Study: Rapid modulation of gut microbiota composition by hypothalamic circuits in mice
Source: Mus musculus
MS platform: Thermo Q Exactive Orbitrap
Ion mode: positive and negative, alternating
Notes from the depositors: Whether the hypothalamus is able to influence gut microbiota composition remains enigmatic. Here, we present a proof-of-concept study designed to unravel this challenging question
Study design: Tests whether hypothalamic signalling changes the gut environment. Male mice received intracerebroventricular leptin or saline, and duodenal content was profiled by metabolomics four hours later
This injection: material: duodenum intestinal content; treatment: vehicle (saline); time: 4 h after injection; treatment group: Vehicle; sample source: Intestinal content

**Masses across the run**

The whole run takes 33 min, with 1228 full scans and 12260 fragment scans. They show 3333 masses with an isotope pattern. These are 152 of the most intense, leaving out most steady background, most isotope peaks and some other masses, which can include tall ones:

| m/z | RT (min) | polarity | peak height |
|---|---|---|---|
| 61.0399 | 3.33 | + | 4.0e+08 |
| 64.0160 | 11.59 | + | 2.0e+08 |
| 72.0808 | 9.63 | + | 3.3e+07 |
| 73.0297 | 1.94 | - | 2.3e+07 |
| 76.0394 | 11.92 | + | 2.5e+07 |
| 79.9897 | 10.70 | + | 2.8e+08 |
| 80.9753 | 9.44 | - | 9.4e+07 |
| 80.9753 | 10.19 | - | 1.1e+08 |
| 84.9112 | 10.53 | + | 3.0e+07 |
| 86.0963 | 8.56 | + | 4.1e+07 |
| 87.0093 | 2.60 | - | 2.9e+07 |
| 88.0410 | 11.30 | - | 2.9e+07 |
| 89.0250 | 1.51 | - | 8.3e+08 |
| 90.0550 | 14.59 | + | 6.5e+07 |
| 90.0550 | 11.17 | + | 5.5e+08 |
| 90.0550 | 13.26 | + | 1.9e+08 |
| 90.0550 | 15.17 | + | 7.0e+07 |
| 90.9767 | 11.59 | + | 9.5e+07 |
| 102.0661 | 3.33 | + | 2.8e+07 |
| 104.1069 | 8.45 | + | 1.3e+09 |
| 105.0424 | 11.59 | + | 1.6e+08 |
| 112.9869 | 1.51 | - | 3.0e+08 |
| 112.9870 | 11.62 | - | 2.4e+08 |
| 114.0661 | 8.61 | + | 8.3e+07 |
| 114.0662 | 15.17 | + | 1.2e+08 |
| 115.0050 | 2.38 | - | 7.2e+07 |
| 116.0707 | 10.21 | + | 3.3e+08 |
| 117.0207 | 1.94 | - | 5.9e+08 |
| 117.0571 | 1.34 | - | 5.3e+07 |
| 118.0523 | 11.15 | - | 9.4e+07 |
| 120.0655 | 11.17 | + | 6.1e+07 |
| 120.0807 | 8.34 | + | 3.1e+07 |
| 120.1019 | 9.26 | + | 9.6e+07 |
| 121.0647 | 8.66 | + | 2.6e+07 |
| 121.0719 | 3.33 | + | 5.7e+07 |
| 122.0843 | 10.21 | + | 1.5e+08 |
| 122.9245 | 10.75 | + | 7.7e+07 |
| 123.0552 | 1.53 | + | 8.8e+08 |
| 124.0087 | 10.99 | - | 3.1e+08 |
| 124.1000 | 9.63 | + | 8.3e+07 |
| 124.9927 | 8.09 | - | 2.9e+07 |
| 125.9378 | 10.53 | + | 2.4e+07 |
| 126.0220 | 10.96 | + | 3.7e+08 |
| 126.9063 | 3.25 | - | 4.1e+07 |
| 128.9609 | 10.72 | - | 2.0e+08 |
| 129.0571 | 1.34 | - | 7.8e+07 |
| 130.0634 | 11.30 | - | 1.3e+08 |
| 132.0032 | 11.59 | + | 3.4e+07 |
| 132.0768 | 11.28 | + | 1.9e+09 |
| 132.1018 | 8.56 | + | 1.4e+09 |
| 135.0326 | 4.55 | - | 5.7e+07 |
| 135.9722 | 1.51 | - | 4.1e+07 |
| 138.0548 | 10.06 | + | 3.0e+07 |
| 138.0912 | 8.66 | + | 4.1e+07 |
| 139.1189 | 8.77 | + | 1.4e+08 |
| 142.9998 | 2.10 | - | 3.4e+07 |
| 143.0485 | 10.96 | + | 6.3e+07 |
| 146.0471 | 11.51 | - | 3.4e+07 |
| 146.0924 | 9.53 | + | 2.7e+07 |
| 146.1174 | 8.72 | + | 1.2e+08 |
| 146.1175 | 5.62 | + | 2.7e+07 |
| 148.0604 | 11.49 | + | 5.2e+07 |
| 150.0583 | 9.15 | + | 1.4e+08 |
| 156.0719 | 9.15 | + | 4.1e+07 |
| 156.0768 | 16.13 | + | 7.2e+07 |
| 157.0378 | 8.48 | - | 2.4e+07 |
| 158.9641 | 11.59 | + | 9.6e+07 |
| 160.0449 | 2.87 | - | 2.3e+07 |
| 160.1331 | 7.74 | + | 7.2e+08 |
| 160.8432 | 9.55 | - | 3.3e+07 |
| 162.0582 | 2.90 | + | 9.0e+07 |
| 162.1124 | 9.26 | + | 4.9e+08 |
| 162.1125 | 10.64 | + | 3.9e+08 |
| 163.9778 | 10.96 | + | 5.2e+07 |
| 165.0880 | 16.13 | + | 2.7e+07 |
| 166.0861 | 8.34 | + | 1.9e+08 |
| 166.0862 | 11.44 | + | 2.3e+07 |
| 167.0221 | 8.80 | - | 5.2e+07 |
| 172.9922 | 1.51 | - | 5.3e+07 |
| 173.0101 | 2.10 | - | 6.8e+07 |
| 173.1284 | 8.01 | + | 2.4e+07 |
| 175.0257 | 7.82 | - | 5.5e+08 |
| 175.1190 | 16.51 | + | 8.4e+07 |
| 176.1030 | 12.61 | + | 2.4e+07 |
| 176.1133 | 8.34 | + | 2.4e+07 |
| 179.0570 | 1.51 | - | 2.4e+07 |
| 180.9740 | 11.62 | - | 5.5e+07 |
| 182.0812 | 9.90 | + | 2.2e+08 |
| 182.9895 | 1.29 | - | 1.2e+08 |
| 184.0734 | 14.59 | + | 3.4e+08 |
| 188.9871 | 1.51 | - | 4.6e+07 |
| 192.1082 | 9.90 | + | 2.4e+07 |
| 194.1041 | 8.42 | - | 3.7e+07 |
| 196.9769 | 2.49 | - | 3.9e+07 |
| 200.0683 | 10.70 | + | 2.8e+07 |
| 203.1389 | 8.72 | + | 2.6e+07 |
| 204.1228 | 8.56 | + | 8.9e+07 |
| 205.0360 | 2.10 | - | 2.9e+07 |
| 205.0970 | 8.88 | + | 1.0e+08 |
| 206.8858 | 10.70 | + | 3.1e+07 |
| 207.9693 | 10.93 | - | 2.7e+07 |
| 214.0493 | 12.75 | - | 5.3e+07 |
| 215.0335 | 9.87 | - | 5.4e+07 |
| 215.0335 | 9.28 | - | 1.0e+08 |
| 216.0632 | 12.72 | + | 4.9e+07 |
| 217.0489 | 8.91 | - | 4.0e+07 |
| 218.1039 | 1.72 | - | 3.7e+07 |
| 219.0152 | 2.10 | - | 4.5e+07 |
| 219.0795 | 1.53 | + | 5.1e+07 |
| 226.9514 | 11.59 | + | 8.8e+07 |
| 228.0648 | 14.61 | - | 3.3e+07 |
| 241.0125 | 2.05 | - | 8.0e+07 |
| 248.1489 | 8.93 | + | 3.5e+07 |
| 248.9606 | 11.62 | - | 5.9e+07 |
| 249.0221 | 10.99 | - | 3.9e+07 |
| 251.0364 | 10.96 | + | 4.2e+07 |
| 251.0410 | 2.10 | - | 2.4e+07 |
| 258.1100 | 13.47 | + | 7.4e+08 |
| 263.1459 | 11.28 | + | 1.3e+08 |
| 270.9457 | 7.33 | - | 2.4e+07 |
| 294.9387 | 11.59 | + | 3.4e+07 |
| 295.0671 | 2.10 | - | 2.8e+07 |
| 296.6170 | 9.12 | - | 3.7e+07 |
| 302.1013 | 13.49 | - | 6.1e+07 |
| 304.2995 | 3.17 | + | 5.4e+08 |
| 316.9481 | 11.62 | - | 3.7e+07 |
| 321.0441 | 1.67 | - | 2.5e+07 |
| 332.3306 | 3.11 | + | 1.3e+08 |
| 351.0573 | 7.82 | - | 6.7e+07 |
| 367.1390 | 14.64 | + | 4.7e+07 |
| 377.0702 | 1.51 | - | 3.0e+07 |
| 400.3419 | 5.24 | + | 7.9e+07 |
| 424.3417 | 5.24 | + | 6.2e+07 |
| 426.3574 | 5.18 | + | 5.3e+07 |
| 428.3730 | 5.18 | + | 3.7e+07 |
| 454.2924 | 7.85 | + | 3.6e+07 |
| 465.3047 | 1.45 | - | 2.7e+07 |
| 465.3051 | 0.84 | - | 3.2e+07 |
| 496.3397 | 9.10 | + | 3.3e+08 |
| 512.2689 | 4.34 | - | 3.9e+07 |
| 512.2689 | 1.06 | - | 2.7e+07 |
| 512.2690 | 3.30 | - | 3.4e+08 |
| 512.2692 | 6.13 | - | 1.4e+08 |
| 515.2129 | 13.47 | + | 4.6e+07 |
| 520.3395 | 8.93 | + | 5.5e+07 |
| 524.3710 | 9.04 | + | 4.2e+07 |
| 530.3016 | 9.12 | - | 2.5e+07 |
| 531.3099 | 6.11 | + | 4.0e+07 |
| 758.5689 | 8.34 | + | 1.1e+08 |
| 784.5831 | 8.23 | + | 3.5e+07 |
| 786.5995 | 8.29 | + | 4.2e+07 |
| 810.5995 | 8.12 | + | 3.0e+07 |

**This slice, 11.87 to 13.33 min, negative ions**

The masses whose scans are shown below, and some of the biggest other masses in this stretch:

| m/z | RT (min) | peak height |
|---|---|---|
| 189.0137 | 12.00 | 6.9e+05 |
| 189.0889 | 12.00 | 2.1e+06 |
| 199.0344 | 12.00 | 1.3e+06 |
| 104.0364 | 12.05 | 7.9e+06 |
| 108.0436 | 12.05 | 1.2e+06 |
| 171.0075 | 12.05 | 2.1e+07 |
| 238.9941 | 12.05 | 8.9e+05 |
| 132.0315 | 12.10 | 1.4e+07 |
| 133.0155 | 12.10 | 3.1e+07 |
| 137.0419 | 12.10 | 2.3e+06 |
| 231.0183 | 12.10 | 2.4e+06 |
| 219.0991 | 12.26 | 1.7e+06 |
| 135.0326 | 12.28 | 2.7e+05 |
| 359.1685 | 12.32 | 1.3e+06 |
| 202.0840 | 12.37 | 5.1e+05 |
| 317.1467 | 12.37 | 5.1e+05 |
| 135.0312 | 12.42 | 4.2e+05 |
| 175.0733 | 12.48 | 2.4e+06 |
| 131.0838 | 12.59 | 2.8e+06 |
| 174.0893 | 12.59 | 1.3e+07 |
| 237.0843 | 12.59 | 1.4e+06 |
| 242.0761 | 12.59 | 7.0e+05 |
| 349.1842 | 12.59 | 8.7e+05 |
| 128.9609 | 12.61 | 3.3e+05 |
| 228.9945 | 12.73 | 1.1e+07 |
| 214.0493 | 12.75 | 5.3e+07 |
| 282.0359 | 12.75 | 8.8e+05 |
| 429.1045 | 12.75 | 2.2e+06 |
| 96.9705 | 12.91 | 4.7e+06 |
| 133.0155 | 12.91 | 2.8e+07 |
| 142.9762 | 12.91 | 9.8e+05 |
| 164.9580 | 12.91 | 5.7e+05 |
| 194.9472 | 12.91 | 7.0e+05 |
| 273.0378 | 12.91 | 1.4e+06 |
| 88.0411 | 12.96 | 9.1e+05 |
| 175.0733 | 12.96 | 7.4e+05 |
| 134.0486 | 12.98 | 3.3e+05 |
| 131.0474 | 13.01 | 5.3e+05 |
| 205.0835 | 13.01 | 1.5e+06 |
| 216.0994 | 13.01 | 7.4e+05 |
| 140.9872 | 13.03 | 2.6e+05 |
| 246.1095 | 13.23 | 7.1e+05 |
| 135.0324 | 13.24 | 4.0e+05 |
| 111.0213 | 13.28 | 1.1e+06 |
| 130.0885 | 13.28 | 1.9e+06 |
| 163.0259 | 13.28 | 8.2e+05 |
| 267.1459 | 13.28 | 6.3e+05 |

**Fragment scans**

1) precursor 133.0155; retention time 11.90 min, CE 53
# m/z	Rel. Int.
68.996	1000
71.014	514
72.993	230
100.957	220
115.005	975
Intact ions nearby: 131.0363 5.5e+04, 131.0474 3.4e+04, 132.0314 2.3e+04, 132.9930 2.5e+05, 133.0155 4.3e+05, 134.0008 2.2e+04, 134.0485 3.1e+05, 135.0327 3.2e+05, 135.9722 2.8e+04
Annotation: Best ion formula, uncertain: C5HN4O-. This scan alone may not settle the call.

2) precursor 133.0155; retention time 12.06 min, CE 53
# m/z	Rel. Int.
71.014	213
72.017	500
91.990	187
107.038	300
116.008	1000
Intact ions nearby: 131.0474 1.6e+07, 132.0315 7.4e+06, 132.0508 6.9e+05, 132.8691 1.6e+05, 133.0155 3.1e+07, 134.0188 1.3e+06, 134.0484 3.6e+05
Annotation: Best ion formula, uncertain: C5HN4O-. This scan alone may not settle the call. Much of the strong signal is not assigned to this ion.

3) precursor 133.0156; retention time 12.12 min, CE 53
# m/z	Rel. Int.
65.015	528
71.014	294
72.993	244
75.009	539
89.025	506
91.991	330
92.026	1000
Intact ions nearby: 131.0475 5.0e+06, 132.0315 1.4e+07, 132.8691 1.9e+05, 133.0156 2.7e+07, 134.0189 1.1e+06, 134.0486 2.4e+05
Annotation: Best ion formula, uncertain: C5HN4O-. Much of the strong signal is not assigned to this ion.

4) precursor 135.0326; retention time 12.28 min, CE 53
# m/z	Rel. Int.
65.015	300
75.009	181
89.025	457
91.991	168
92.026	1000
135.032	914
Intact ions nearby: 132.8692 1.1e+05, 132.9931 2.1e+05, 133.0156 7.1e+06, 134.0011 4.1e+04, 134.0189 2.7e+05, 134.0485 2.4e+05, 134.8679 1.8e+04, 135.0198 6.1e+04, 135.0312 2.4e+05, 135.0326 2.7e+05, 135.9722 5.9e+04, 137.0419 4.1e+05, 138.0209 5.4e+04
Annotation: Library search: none. No formula scored well. Mass differences fit HNCO to 92.026. The spectrum may be mixed.

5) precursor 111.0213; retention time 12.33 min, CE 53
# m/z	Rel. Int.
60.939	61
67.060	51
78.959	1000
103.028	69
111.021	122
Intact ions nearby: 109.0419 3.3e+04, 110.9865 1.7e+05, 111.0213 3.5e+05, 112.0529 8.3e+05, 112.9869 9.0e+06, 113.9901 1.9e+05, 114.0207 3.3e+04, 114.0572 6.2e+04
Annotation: Reads as inorganic or metal-containing ion.

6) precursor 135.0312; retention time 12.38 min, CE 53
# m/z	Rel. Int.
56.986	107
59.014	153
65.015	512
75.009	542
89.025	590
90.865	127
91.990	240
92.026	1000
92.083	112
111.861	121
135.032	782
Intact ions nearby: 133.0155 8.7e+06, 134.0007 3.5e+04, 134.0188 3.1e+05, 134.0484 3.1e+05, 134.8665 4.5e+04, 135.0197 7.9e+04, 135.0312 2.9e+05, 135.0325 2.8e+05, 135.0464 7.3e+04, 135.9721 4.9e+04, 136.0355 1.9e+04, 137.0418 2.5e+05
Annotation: Composition C5H3N4O-; not identified further. The spectrum may be mixed.

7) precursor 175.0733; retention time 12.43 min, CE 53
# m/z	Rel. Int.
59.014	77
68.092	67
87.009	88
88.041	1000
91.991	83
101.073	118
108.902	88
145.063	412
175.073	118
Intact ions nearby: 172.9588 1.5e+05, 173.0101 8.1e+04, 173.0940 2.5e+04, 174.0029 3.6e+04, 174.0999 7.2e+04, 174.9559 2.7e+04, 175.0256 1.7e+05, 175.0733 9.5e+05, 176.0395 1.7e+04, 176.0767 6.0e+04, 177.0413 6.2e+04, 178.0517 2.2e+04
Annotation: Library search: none. No formula scored well. Mass differences fit CH2O to 145.063, C2H2O3 to 101.073. Low-mass fragments fit 59.014 C2H3O2-.

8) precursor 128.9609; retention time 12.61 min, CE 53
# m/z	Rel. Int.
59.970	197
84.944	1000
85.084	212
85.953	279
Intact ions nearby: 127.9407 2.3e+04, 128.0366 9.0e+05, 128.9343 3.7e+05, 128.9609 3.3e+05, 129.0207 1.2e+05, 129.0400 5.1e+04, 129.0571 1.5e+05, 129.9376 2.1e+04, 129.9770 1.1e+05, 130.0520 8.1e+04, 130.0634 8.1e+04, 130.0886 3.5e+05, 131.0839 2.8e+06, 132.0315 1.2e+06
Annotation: Reads as inorganic or metal-containing ion. The spectrum may be mixed.

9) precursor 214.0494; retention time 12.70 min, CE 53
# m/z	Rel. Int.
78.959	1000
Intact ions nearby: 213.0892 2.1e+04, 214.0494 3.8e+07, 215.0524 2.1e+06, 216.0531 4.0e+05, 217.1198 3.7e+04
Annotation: Likely glycerol-3-phosphoethanolamine, NCCOP(=O)(O)OCC(O)CO (C5H14NO6P, [M-H]-). Likely class: Glycerophospholipids.
Peak assignments: 78.959 O3P- metaphosphate
Possible structures for C5H14NO6P [M-H]- (probability): glycerol-3-phosphoethanolamine, NCCOP(=O)(O)OCC(O)CO: 0.76; NCCOP(=O)(O)OC(CO)CO (in silico): 0.03; not listed: 0.21

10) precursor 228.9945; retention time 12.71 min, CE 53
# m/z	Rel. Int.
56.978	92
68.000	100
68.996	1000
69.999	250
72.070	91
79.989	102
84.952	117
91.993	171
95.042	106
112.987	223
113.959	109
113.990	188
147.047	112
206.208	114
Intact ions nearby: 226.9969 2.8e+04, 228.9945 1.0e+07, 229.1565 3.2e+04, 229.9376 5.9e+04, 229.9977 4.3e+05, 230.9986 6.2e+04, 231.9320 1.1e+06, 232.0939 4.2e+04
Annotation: Best ion formula, uncertain: C4H3F6O4-. This scan alone may not settle the call.

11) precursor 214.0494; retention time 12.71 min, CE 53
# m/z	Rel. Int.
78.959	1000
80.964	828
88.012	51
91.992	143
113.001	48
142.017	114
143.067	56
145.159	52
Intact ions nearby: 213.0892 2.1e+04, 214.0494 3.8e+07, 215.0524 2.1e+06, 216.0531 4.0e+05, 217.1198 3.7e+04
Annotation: Best ion formula, uncertain: C5H13NO6P-.

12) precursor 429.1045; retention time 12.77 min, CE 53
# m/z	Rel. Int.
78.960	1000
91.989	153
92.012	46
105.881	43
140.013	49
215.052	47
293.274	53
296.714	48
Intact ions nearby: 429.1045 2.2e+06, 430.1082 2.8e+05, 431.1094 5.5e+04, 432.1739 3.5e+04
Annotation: Comes out with scan 9, and together they fit one molecule, C5H14NO6P, as [M-H]- there and [2M-H]- here. Likely glycerol-3-phosphoethanolamine, NCCOP(=O)(O)OCC(O)CO (C5H14NO6P, [2M-H]-). Likely class: Glycerophospholipids. Another ion of the same compound would help confirm this.
Peak assignments: 215.052 C4H11N2O8-; 78.960 O3P- metaphosphate

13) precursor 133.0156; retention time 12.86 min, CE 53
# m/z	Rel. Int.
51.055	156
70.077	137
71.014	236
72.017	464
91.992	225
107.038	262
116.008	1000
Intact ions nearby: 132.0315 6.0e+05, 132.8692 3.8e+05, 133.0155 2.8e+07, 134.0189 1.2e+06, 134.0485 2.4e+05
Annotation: Best ion formula, uncertain: C5HN4O-. This scan alone may not settle the call. Much of the strong signal is not assigned to this ion.

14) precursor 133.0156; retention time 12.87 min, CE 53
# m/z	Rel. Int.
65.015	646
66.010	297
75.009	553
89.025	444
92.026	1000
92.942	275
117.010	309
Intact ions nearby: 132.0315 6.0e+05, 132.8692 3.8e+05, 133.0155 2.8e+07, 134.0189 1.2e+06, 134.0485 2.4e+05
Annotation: Best ion formula, uncertain: C5HN4O-. Much of the strong signal is not assigned to this ion.

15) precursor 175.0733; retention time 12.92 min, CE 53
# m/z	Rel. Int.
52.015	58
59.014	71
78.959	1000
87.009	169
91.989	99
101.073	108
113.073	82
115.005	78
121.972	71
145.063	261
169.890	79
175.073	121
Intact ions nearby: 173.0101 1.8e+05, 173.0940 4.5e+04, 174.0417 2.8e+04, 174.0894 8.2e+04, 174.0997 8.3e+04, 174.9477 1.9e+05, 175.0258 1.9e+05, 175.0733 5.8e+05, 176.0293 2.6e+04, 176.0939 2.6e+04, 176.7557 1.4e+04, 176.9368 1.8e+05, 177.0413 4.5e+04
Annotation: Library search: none. No formula scored well. Mass differences fit CH2O to 145.063, C2H2O3 to 101.073. Low-mass fragments fit 59.014 C2H3O2-.

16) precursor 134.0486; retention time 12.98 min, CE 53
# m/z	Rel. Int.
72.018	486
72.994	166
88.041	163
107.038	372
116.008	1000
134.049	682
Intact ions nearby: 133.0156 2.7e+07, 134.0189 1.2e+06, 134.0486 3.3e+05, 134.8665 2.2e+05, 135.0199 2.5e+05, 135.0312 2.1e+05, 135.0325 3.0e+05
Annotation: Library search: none. No formula scored well. Mass differences fit HCN to 107.038. The spectrum may be mixed.

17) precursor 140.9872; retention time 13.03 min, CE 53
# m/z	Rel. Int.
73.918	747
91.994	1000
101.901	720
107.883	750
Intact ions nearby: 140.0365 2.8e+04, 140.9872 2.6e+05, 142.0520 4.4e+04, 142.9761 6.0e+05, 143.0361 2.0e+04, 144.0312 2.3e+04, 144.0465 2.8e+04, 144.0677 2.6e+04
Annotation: Reads as inorganic or metal-containing ion.

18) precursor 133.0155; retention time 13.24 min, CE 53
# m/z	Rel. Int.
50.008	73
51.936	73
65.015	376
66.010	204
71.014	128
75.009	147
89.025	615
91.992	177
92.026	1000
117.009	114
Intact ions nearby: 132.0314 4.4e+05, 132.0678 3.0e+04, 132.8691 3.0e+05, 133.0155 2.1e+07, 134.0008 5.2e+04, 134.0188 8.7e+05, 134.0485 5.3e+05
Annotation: Best ion formula, uncertain: C5HN4O-. Much of the strong signal is not assigned to this ion.

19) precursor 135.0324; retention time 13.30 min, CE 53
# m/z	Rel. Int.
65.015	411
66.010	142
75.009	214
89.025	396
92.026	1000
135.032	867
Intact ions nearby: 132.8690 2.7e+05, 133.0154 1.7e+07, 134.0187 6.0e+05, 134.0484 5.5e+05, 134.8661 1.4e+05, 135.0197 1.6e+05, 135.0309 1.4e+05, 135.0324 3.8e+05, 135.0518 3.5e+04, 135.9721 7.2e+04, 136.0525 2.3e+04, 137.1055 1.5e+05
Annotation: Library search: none. No formula scored well. Mass differences fit HNCO to 92.026. The spectrum may be mixed.

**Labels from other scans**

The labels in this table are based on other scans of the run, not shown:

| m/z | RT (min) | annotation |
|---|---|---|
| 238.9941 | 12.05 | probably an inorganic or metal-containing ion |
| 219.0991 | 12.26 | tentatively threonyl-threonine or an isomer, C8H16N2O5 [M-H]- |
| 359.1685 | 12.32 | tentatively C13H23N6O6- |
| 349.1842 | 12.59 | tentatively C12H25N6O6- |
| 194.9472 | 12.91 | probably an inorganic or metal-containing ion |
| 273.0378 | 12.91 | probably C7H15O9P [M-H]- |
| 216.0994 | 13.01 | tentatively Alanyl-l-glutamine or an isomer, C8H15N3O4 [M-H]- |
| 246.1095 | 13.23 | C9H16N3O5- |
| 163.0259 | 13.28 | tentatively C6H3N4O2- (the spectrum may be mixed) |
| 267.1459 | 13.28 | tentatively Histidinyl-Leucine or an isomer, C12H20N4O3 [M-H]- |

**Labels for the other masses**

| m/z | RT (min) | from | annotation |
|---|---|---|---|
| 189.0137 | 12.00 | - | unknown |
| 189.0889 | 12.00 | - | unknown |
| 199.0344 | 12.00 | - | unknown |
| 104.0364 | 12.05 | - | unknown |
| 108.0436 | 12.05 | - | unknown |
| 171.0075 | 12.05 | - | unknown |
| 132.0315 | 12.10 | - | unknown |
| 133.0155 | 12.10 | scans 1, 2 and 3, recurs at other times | tentatively C5HN4O- (perhaps background, or a peak's tail) |
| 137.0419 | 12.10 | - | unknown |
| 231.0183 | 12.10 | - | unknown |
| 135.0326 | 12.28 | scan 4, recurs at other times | unknown (perhaps background, or a peak's tail) |
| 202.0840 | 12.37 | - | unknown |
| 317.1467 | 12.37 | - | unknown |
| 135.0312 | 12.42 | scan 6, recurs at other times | probably C5H3N4O- (the spectrum may be mixed) (perhaps background, or a peak's tail) |
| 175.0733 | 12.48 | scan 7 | unknown |
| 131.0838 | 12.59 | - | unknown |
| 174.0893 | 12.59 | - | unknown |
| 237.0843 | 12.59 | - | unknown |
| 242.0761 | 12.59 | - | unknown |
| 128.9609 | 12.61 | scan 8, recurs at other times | probably an inorganic or metal-containing ion (perhaps background, or a peak's tail) |
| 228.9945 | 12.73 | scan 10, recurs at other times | tentatively C4H3F6O4- (perhaps background, or a peak's tail) |
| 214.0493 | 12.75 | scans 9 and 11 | likely glycerol-3-phosphoethanolamine, C5H14NO6P [M-H]- |
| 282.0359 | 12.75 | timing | probably [M-H+HCOONa]- of the molecule that gives 214.0493 (likely glycerol-3-phosphoethanolamine) |
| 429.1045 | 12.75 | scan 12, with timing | probably [2M-H]- of the molecule that gives 214.0493 (likely glycerol-3-phosphoethanolamine) |
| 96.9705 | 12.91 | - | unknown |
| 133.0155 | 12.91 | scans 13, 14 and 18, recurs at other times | tentatively C5HN4O- (the spectrum may be mixed) (perhaps background, or a peak's tail) |
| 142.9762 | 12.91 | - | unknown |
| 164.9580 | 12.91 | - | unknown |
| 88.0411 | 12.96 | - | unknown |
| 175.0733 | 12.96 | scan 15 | unknown |
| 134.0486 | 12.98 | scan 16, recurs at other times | unknown (perhaps background, or a peak's tail) |
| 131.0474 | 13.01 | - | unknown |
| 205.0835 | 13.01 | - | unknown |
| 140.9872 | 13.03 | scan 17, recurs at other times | probably an inorganic or metal-containing ion (perhaps background, or a peak's tail) |
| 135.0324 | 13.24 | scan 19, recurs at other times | unknown (perhaps background, or a peak's tail) |
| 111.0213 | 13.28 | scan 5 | probably an inorganic or metal-containing ion |
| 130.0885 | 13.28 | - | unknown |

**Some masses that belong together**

- At 12.75 min, 3 masses probably come from one molecule, likely glycerol-3-phosphoethanolamine (C5H14NO6P): 214.0493 [M-H]-, 282.0359 [M-H+HCOONa]- and 429.1045 [2M-H]-.